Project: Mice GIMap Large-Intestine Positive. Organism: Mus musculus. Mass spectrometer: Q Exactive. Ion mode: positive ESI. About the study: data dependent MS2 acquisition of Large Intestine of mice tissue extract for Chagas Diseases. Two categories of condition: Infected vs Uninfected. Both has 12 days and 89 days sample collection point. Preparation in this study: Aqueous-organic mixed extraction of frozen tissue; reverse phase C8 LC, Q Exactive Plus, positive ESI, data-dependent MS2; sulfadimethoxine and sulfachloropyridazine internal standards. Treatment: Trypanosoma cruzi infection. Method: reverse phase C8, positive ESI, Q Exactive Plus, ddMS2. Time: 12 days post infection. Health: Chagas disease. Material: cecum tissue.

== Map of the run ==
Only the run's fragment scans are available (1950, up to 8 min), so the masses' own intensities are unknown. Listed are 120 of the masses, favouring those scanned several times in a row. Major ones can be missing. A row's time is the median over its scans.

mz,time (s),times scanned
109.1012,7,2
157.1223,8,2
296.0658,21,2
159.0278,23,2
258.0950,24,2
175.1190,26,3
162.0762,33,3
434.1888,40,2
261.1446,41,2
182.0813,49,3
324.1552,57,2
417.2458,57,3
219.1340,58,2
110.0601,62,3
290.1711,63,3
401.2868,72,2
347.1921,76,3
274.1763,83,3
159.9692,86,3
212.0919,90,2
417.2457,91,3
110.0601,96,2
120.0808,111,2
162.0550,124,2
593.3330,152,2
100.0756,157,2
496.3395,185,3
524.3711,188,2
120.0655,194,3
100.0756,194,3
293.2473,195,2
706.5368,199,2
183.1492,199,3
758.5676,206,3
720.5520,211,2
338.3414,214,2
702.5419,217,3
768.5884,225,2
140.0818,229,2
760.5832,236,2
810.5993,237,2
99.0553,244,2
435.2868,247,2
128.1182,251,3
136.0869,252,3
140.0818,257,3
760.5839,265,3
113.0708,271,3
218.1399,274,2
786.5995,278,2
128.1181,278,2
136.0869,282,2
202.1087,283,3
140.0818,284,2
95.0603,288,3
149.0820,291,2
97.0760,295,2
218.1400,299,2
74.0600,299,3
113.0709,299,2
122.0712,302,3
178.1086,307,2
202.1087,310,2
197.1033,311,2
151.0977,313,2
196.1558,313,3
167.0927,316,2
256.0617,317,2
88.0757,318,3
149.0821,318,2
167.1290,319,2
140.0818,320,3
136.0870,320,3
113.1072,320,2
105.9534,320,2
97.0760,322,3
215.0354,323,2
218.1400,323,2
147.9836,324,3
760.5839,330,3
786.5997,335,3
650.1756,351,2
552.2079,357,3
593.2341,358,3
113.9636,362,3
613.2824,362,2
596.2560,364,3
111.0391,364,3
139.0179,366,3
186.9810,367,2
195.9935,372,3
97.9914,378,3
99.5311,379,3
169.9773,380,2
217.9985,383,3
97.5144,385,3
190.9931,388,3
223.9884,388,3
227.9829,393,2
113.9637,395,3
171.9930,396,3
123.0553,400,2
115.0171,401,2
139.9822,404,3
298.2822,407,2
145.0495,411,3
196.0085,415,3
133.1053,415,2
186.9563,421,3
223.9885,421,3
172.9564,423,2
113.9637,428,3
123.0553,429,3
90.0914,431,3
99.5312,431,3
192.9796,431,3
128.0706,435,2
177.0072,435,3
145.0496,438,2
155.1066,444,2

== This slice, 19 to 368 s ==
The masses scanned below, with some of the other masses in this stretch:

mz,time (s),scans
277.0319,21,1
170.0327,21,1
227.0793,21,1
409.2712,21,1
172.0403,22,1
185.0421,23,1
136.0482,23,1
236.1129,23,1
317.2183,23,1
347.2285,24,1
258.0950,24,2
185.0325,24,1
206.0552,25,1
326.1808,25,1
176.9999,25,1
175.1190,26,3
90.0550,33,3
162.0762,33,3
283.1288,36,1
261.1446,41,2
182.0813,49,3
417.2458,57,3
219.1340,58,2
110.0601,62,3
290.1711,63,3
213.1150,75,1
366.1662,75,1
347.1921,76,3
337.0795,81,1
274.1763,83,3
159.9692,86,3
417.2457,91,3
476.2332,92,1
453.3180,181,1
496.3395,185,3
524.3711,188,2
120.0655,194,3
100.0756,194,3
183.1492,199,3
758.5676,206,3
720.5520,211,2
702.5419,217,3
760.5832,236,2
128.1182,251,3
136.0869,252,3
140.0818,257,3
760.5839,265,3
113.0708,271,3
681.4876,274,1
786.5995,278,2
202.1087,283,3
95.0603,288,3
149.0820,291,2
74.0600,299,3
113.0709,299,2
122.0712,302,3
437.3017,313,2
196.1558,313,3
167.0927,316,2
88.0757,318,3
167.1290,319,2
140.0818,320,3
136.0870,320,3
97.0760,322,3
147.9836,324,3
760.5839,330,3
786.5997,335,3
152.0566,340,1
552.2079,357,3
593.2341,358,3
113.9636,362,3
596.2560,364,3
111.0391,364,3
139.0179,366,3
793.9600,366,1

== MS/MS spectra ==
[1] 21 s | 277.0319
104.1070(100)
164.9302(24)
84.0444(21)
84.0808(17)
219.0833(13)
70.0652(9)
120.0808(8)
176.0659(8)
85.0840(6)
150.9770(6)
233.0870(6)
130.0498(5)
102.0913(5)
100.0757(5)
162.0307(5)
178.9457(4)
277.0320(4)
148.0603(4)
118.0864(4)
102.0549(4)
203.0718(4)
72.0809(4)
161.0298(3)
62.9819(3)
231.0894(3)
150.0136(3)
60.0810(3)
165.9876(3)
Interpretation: Likely inorganic or metal-containing ion. This scan alone may not settle the call.

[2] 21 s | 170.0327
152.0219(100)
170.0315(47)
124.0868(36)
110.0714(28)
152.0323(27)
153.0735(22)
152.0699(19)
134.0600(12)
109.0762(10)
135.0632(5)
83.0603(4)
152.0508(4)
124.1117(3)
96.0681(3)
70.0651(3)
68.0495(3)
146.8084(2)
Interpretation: Ion formula C4H9KN3O2+; adduct and structure open. Another ion of the same compound would help confirm this.

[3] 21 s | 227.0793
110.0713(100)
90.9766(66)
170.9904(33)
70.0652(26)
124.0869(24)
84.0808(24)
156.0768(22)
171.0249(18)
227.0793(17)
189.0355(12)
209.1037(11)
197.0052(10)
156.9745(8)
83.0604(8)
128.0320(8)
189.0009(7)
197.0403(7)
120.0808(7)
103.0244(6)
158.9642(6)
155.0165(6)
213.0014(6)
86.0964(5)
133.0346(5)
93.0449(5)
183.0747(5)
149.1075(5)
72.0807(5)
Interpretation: Best ion formula, uncertain: C8H16KN2O3+. Another ion of the same compound would help confirm this.

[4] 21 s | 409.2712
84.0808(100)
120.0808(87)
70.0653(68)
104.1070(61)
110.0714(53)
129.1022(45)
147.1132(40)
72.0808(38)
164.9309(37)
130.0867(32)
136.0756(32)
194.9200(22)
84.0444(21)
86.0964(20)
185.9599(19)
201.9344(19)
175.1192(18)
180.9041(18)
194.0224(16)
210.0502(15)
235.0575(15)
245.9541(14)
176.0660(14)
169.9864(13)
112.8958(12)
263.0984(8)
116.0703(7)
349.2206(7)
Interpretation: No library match. No confident formula. Fragments with one fitting formula: 147.1132 C6H15N2O2+, 136.0756 C8H10NO+, 130.0867 C6H12NO2+, 129.1022 C6H13N2O+, 120.0808 C8H10N+, 116.0703 C5H10NO2+, 110.0714 C5H8N3+, 104.1070 C5H14NO+, 86.0964 C5H12N+, 84.0808 C5H10N+, 84.0444 C4H6NO+, 72.0808 C4H10N+, 70.0653 C4H8N+.

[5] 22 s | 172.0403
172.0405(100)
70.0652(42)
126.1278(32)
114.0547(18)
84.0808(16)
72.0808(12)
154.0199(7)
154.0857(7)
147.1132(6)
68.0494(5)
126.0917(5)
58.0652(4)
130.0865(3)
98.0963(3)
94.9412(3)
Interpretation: Tentatively Methionine, CSCCC(N)C(=O)O (C5H11NO2S, [M+Na]+).
Peak assignments: 58.0652 C3H8N+ | 68.0494 C4H6N+ | 70.0652 C4H8N+ | 72.0808 C4H10N+ loss of CHNaO2S | 84.0808 C5H10N+ loss of HNaO2S | 114.0547 C5H8NO2+ | 172.0405 precursor
Structure candidates for C5H11NO2S [M+Na]+, most likely first: Methionine, CSCCC(N)C(=O)O (0.61) | other (0.39)

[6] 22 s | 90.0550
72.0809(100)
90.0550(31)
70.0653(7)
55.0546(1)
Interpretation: Ion formula C3H8NO2+; adduct and structure open. Much of the strong signal is not assigned to this ion.

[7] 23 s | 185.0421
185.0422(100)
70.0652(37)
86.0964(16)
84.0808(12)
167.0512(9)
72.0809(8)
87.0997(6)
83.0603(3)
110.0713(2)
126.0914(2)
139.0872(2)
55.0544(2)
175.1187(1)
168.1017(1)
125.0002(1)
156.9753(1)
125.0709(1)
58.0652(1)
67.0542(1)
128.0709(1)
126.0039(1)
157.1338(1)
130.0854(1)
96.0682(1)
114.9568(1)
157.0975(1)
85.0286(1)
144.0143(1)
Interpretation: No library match. No confident formula.

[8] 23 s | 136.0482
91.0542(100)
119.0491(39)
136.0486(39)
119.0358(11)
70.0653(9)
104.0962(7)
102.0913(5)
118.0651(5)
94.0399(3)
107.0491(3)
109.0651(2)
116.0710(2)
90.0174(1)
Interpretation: Ion formula C4H7N3NaO+; adduct and structure open. Another ion of the same compound would help confirm this.

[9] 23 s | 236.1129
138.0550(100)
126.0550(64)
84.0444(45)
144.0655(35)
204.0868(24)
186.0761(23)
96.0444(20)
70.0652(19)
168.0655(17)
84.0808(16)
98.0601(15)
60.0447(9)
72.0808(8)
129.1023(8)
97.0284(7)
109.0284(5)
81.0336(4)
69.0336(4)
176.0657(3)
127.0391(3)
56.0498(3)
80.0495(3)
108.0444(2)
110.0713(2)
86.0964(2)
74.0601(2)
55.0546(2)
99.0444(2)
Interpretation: Likely Methyl 2-acetamido-2-deoxy-glucopyranoside, COC1OC(CO)C(O)C(O)C1NC(C)=O or a close isomer (C9H17NO6, [M+H]+).
Peak assignments: 60.0447 C2H6NO+ | 70.0652 C4H8N+ | 72.0808 C4H10N+ | 81.0336 C5H5O+ | 84.0444 C4H6NO+ | 84.0808 C5H10N+ | 96.0444 C5H6NO+ | 97.0284 C5H5O2+ | 98.0601 C5H8NO+ | 109.0284 C6H5O2+ | 126.0550 C6H8NO2+ | 138.0550 C7H8NO2+ | 144.0655 C6H10NO3+ loss of C3H8O3 | 168.0655 C8H10NO3+ | 186.0761 C8H12NO4+ | 204.0868 C8H14NO5+ loss of CH4O
Structure candidates for C9H17NO6 [M+H]+, most likely first: Methyl 2-acetamido-2-deoxy-glucopyranoside, COC1OC(CO)C(O)C(O)C1NC(C)=O (0.29) | COC1OC(CO)C(O)C(NC(C)=O)C1O (0.04) | COC1OC(C(O)CO)C(O)C1NC(C)=O (0.03) | other (0.64)

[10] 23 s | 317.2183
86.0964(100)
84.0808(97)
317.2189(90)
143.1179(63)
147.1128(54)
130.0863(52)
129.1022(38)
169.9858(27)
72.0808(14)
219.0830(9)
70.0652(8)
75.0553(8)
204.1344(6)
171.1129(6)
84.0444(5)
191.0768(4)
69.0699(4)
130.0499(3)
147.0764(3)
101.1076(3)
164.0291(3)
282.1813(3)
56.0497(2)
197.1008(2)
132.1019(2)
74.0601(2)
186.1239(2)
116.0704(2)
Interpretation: Ion C14H29N4O4+, likely [M+H]+ of C14H28N4O4; structure open. Class: Polypeptides.
Peak assignments: 70.0652 C4H8N+ | 72.0808 C4H10N+ | 75.0553 C2H7N2O+ | 84.0444 C4H6NO+ | 84.0808 C5H10N+ | 86.0964 C5H12N+ | 129.1022 C6H13N2O+ | 130.0863 C6H12NO2+ | 143.1179 C7H15N2O+ | 147.1128 C6H15N2O2+ | 171.1129 C8H15N2O2+ | 204.1344 C8H18N3O3+ | 317.2189 precursor
Structure candidates for C14H28N4O4 [M+H]+, most likely first: leucylglycyllysine, CC(C)CC(N)C(=O)NCC(=O)NC(CCCCN)C(=O)O (0.09) | isoleucylglycyllysine, CCC(C)C(N)C(=O)NCC(=O)NC(CCCCN)C(=O)O (0.07) | glycylisoleucyllysine, CCC(C)C(NC(=O)CN)C(=O)NC(CCCCN)C(=O)O (0.04) | other (0.80)

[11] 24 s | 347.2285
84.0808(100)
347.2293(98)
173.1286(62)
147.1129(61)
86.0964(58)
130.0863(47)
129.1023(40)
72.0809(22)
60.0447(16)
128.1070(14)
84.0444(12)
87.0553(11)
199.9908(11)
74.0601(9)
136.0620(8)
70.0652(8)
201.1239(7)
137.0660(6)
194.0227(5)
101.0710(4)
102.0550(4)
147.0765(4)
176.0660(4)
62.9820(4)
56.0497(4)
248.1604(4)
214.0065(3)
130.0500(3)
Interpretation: Ion C15H31N4O5+, likely [M+H]+ of C15H30N4O5; structure open. Class: Polypeptides.
Peak assignments: 60.0447 C2H6NO+ | 70.0652 C4H8N+ | 72.0809 C4H10N+ | 74.0601 C3H8NO+ | 84.0444 C4H6NO+ | 84.0808 C5H10N+ | 86.0964 C5H12N+ | 87.0553 C3H7N2O+ | 101.0710 C4H9N2O+ | 102.0550 C4H8NO2+ | 128.1070 C7H14NO+ | 129.1023 C6H13N2O+ | 130.0863 C6H12NO2+ | 147.0765 C5H11N2O3+ | 147.1129 C6H15N2O2+ | 173.1286 C8H17N2O2+ | 201.1239 C9H17N2O3+ | 347.2293 precursor
Structure candidates for C15H30N4O5 [M+H]+, most likely first: isoleucylseryllysine, CCC(C)C(N)C(=O)NC(CO)C(=O)NC(CCCCN)C(=O)O (0.13) | Leu-Ser-Lys, CC(C)CC(N)C(=O)NC(CO)C(=O)NC(CCCCN)C(=O)O (0.09) | serylisoleucyllysine, CCC(C)C(NC(=O)C(N)CO)C(=O)NC(CCCCN)C(=O)O (0.06) | serylleucyllysine, CC(C)CC(NC(=O)C(N)CO)C(=O)NC(CCCCN)C(=O)O (0.05) | other (0.67)

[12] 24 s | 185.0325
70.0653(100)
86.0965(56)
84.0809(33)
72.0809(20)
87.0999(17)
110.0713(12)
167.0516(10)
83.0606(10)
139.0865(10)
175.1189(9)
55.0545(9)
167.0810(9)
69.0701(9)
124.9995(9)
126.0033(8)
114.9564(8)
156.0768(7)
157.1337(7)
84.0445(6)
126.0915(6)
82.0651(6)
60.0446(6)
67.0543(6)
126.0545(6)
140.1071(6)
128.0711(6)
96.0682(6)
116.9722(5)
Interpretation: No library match. No confident formula. Fragments with one fitting formula: 60.0446 C2H6NO+.

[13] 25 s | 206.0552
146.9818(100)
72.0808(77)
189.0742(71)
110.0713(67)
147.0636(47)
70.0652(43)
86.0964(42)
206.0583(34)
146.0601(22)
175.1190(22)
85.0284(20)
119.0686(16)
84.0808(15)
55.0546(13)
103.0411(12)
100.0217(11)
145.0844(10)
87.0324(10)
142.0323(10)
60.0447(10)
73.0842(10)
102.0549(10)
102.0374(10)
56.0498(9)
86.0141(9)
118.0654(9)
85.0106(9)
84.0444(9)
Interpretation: Best ion formula, uncertain: C5H14NNaO4P+. This scan alone may not settle the call.

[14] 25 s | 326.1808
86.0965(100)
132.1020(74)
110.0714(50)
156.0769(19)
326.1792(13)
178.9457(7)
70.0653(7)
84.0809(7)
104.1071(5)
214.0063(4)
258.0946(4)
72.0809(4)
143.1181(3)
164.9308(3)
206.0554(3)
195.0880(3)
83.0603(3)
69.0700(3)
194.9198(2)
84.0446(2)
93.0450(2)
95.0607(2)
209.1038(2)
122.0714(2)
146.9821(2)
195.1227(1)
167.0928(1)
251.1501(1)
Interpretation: Ion C14H24N5O4+, likely [M+H]+ of C14H23N5O4; structure open. This scan alone may not settle the call.
Peak assignments: 70.0653 C4H8N+ | 84.0809 C5H10N+ | 86.0965 C5H12N+ | 104.1071 C5H14NO+ | 110.0714 C5H8N3+ | 132.1020 C6H14NO2+ | 156.0769 C6H10N3O2+ | 326.1792 precursor

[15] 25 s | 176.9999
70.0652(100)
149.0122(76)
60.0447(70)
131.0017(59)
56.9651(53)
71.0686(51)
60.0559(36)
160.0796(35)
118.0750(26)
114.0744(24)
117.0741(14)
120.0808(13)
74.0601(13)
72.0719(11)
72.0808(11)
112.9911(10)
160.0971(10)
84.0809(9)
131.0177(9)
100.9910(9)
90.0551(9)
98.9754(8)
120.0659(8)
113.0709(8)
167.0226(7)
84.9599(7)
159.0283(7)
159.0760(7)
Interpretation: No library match. No confident formula.

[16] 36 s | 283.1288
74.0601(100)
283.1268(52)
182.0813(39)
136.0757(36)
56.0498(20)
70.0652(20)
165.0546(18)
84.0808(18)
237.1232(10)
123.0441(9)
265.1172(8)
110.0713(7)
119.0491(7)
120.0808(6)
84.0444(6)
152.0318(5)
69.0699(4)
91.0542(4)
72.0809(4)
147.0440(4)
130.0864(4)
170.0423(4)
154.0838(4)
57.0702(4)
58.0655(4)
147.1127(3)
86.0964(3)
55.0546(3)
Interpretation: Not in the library, but it fragments like H-Thr-Phe-OH (CC(O)C(N)C(=O)NC(Cc1ccccc1)C(=O)O) offset by +15.9949 = +O. So [M+H]+ of C13H18N2O5. Reads as an extra oxygen (hydroxylated or oxidized form). The link is tentative.
Peak assignments: 56.0498 C3H6N+ | 58.0655 C3H8N+ | 69.0699 C5H9+ | 70.0652 C4H8N+ | 72.0809 C4H10N+ | 74.0601 C3H8NO+ | 84.0444 C4H6NO+ | 84.0808 C5H10N+ | 86.0964 C5H12N+ | 91.0542 C7H7+ | 120.0808 C8H10N+ | 130.0864 C6H12NO2+ | 136.0757 C8H10NO+ | 147.0440 C9H7O2+ | 147.1127 C6H15N2O2+ | 165.0546 C9H9O3+ | 182.0813 C9H12NO3+ | 237.1232 C12H17N2O3+ loss of CH2O2 | 283.1268 precursor

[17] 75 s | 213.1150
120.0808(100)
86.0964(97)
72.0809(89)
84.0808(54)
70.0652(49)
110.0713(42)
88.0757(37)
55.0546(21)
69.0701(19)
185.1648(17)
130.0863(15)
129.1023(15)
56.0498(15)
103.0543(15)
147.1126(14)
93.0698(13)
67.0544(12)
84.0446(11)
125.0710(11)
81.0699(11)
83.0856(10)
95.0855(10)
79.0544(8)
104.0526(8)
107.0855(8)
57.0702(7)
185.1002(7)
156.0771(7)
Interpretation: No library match. Tentative formulas, best first: C11H18ClN2+ 0.09. Fragments with one fitting formula: 120.0808 C8H10N+, 110.0713 C5H8N3+, 107.0855 C8H11+, 95.0855 C7H11+, 93.0698 C7H9+, 86.0964 C5H12N+, 84.0808 C5H10N+, 83.0856 C6H11+, 81.0699 C6H9+, 79.0544 C6H7+, 72.0809 C4H10N+, 70.0652 C4H8N+, 69.0701 C5H9+, 67.0544 C5H7+, 57.0702 C4H9+, 56.0498 C3H6N+, 55.0546 C4H7+.

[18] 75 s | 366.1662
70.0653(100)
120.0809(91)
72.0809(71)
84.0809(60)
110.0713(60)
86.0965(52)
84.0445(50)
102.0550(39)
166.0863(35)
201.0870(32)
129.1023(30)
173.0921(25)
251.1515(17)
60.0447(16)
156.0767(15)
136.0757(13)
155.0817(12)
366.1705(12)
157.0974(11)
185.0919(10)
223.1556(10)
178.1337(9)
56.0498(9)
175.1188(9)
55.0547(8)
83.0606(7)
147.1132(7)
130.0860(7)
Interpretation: Ion C17H24N3O6+, likely [M+H]+ of C17H23N3O6; structure open.
Peak assignments: 55.0547 C4H7+ | 56.0498 C3H6N+ | 60.0447 C2H6NO+ | 70.0653 C4H8N+ | 72.0809 C4H10N+ | 83.0606 C4H7N2+ | 84.0445 C4H6NO+ | 84.0809 C5H10N+ | 86.0965 C5H12N+ | 102.0550 C4H8NO2+ | 110.0713 C5H8N3+ | 120.0809 C8H10N+ | 129.1023 C6H13N2O+ | 130.0860 C6H12NO2+ | 136.0757 C8H10NO+ | 147.1132 C6H15N2O2+ | 155.0817 C7H11N2O2+ | 156.0767 C6H10N3O2+ | 157.0974 C7H13N2O2+ | 166.0863 C9H12NO2+ | 173.0921 C7H13N2O3+ | 178.1337 C10H16N3+ | 185.0919 C8H13N2O3+ | 201.0870 C8H13N2O4+ | 251.1515 C14H21NO3+•
Structure candidates for C17H23N3O6 [M+H]+, most likely first: Ala-Phe-Glu, CC(N)C(=O)NC(Cc1ccccc1)C(=O)NC(CCC(=O)O)C(=O)O (0.08) | Ala-Glu-Phe, CC(N)C(=O)NC(CCC(=O)O)C(=O)NC(Cc1ccccc1)C(=O)O (0.06) | other (0.86)

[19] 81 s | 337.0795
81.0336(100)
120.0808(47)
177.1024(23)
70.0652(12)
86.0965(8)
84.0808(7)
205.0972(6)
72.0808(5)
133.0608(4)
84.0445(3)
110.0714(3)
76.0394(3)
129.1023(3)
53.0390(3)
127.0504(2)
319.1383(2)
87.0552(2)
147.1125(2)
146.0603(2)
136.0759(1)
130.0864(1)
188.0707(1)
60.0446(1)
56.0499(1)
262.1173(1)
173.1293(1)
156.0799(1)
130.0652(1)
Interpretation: Tentatively COP(=O)(O)OC1CC(n2cc(C)c(=O)[nH]c2=O)OC1CO (C11H17N2O8P, [M+H]+).
Peak assignments: 70.0652 C4H8N+ | 72.0808 C4H10N+ | 81.0336 C5H5O+ | 84.0808 C5H10N+ | 86.0965 C5H12N+ | 120.0808 C8H10N+ | 133.0608 C4H9N2O3+ | 177.1024 C10H13N2O+
Structure candidates for C11H17N2O8P [M+H]+, most likely first: COP(=O)(O)OC1CC(n2cc(C)c(=O)[nH]c2=O)OC1CO (0.51) | Cc1cn(C2CC(O)C(C)(OCP(=O)(O)O)O2)c(=O)[nH]c1=O (0.06) | COP(=O)(O)OCC1OC(n2cc(C)c(=O)[nH]c2=O)CC1O (0.05) | other (0.38)

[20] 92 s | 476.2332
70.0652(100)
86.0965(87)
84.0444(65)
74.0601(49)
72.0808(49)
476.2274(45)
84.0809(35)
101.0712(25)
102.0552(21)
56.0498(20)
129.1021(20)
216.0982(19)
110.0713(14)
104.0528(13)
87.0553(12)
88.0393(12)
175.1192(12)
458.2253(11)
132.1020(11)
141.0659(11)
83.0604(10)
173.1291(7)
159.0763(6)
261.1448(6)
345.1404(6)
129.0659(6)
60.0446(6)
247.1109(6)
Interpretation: Ion C19H34N5O9+, likely [M+H]+ of C19H33N5O9; structure open.
Peak assignments: 56.0498 C3H6N+ | 60.0446 C2H6NO+ | 70.0652 C4H8N+ | 72.0808 C4H10N+ | 74.0601 C3H8NO+ | 83.0604 C4H7N2+ | 84.0444 C4H6NO+ | 84.0809 C5H10N+ | 86.0965 C5H12N+ | 87.0553 C3H7N2O+ | 88.0393 C3H6NO2+ | 101.0712 C4H9N2O+ | 102.0552 C4H8NO2+ | 110.0713 C5H8N3+ | 129.0659 C5H9N2O2+ | 129.1021 C6H13N2O+ | 132.1020 C6H14NO2+ | 141.0659 C6H9N2O2+ | 159.0763 C6H11N2O3+ | 173.1291 C8H17N2O2+ | 175.1192 C6H15N4O2+ | 216.0982 C8H14N3O4+ | 261.1448 C11H21N2O5+ | 345.1404 C13H21N4O7+ | 458.2253 C19H32N5O8+ loss of H2O

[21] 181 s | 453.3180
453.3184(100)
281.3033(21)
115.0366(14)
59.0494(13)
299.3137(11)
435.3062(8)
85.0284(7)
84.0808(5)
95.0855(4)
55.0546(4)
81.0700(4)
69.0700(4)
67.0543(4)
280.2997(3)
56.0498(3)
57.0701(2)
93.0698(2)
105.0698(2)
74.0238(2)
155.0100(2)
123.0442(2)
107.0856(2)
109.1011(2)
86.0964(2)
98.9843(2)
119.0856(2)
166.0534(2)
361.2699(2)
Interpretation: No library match. No confident formula. Fragments with one fitting formula: 123.0442 C7H7O2+, 119.0856 C9H11+, 109.1011 C8H13+, 107.0856 C8H11+, 105.0698 C8H9+, 95.0855 C7H11+, 93.0698 C7H9+, 86.0964 C5H12N+, 85.0284 C4H5O2+, 84.0808 C5H10N+, 81.0700 C6H9+, 74.0238 C2H4NO2+, 69.0700 C5H9+, 67.0543 C5H7+, 59.0494 C3H7O+, 57.0701 C4H9+, 56.0498 C3H6N+, 55.0546 C4H7+.

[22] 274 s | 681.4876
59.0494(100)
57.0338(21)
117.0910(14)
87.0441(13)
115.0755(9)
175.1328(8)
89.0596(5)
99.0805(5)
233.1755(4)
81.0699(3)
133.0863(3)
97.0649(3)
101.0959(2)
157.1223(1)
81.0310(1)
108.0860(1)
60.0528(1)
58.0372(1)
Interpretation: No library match. Tentative formulas, best first: C46H65O4+ 0.58. Top candidate: [M+H]+ of C46H64O4. If C46H65O4+: assigned product ions: 233.1755 C12H25O4+, 175.1328 C9H19O3+, 117.0910 C6H13O2+, 115.0755 C6H11O2+, 99.0805 C6H11O+, 87.0441 C4H7O2+, 59.0494 C3H7O+, 57.0338 C3H5O+.

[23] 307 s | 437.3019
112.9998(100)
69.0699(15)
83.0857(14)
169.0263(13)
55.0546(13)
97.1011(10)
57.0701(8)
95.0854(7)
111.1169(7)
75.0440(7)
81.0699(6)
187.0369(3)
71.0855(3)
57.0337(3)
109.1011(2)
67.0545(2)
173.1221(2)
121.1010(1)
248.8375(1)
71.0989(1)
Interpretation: Ion C22H46O6P+, likely [M+H]+ of C22H45O6P; structure open.
Peak assignments: 55.0546 C4H7+ | 57.0701 C4H9+ | 69.0699 C5H9+ | 75.0440 C3H7O2+ | 81.0699 C6H9+ | 83.0857 C6H11+ | 95.0854 C7H11+ | 97.1011 C7H13+ | 111.1169 C8H15+ | 112.9998 CH6O4P+ | 169.0263 C4H10O5P+
Structure candidates for C22H45O6P [M+H]+, most likely first: CCCCCCCCC=CCCCCCCCCOCC(O)COP(=O)(O)OC (in silico) (0.18) | other (0.82)

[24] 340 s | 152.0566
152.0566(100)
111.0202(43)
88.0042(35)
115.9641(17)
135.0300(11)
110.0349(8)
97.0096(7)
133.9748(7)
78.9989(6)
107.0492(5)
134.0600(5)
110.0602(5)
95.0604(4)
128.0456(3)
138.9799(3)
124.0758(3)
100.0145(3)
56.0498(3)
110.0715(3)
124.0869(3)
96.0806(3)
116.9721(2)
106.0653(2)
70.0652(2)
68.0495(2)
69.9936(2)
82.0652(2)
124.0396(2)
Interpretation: Best ion formula, uncertain: C5H6N5O+. The call may need more than this one scan.

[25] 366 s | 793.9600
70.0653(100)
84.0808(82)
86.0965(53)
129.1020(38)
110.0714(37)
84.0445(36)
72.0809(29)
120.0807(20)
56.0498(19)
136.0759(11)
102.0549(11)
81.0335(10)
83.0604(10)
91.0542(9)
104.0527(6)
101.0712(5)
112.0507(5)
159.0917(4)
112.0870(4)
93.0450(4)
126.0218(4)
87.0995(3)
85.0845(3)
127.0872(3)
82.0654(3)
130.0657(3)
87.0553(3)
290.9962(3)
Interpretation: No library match. No confident formula. Fragments with one fitting formula: 136.0759 C8H10NO+, 129.1020 C6H13N2O+, 120.0807 C8H10N+, 110.0714 C5H8N3+, 102.0549 C4H8NO2+, 101.0712 C4H9N2O+, 91.0542 C7H7+, 86.0965 C5H12N+, 84.0808 C5H10N+, 84.0445 C4H6NO+, 83.0604 C4H7N2+, 81.0335 C5H5O+, 72.0809 C4H10N+, 70.0653 C4H8N+, 56.0498 C3H6N+.

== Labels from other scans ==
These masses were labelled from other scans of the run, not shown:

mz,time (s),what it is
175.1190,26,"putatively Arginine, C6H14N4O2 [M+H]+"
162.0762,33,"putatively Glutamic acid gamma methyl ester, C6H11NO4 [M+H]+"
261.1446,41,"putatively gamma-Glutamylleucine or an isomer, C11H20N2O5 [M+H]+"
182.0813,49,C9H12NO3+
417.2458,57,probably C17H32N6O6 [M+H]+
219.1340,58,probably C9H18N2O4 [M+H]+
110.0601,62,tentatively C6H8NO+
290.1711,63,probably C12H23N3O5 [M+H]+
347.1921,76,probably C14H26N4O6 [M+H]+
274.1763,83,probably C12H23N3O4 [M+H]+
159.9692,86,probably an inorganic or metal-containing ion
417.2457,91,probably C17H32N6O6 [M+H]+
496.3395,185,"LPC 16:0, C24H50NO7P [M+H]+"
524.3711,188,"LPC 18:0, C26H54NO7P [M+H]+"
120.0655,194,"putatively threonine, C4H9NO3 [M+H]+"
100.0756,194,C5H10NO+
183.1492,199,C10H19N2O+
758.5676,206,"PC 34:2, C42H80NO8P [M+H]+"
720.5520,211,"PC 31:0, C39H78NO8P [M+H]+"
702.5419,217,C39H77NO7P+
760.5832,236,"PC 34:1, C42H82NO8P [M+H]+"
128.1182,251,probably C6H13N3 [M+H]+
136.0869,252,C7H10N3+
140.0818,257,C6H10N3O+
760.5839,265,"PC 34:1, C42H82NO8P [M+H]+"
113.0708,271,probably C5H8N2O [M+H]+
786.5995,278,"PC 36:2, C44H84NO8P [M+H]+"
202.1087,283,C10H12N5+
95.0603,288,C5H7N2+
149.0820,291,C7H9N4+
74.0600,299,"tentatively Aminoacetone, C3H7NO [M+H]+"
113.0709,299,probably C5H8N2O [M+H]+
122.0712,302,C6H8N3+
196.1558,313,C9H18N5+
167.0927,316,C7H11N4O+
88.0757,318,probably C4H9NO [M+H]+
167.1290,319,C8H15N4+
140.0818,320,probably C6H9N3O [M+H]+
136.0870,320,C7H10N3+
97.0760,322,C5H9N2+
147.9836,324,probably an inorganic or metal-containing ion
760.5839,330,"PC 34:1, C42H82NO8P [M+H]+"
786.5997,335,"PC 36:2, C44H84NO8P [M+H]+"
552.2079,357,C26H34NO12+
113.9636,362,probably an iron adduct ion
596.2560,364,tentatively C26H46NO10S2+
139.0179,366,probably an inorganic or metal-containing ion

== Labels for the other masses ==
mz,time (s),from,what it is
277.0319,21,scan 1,probably an inorganic or metal-containing ion
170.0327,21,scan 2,probably C4H9KN3O2+
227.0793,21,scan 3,tentatively C8H16KN2O3+
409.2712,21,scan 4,unknown
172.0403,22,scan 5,"tentatively Methionine, C5H11NO2S [M+Na]+"
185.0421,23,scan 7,unknown
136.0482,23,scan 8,probably C4H7N3NaO+
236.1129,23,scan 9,"likely Methyl 2-acetamido-2-deoxy-glucopyranoside or an isomer, C9H17NO6 [M+H]+"
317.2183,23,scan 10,probably C14H28N4O4 [M+H]+
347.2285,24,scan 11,probably C15H30N4O5 [M+H]+
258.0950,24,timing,probably [M+Na]+ of the molecule that gives 236.1129 (likely Methyl 2-acetamido-2-deoxy-glucopyranoside or an isomer)
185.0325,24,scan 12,unknown
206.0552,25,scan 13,tentatively C5H14NNaO4P+
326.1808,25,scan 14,probably C14H23N5O4 [M+H]+
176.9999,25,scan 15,unknown
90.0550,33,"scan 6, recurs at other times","probably C3H8NO2+ (the spectrum may be mixed) (perhaps background, or a peak's tail)"
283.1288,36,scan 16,probably C13H18N2O5 [M+H]+
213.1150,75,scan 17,unknown
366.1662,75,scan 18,probably C17H23N3O6 [M+H]+
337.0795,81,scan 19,"tentatively COP(=O)(O)OC1CC(n2cc(C)c(=O)[nH]c2=O)OC1CO, C11H17N2O8P [M+H]+"
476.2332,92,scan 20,probably C19H33N5O9 [M+H]+
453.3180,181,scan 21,unknown
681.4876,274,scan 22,unknown
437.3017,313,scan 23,probably C22H45O6P [M+H]+
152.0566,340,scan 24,tentatively C5H6N5O+
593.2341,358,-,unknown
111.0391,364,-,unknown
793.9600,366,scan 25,unknown

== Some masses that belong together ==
- At 23 s, 2 masses probably come from one molecule, likely Methyl 2-acetamido-2-deoxy-glucopyranoside or an isomer (C9H17NO6): 236.1129 [M+H]+ and 258.0950 [M+Na]+.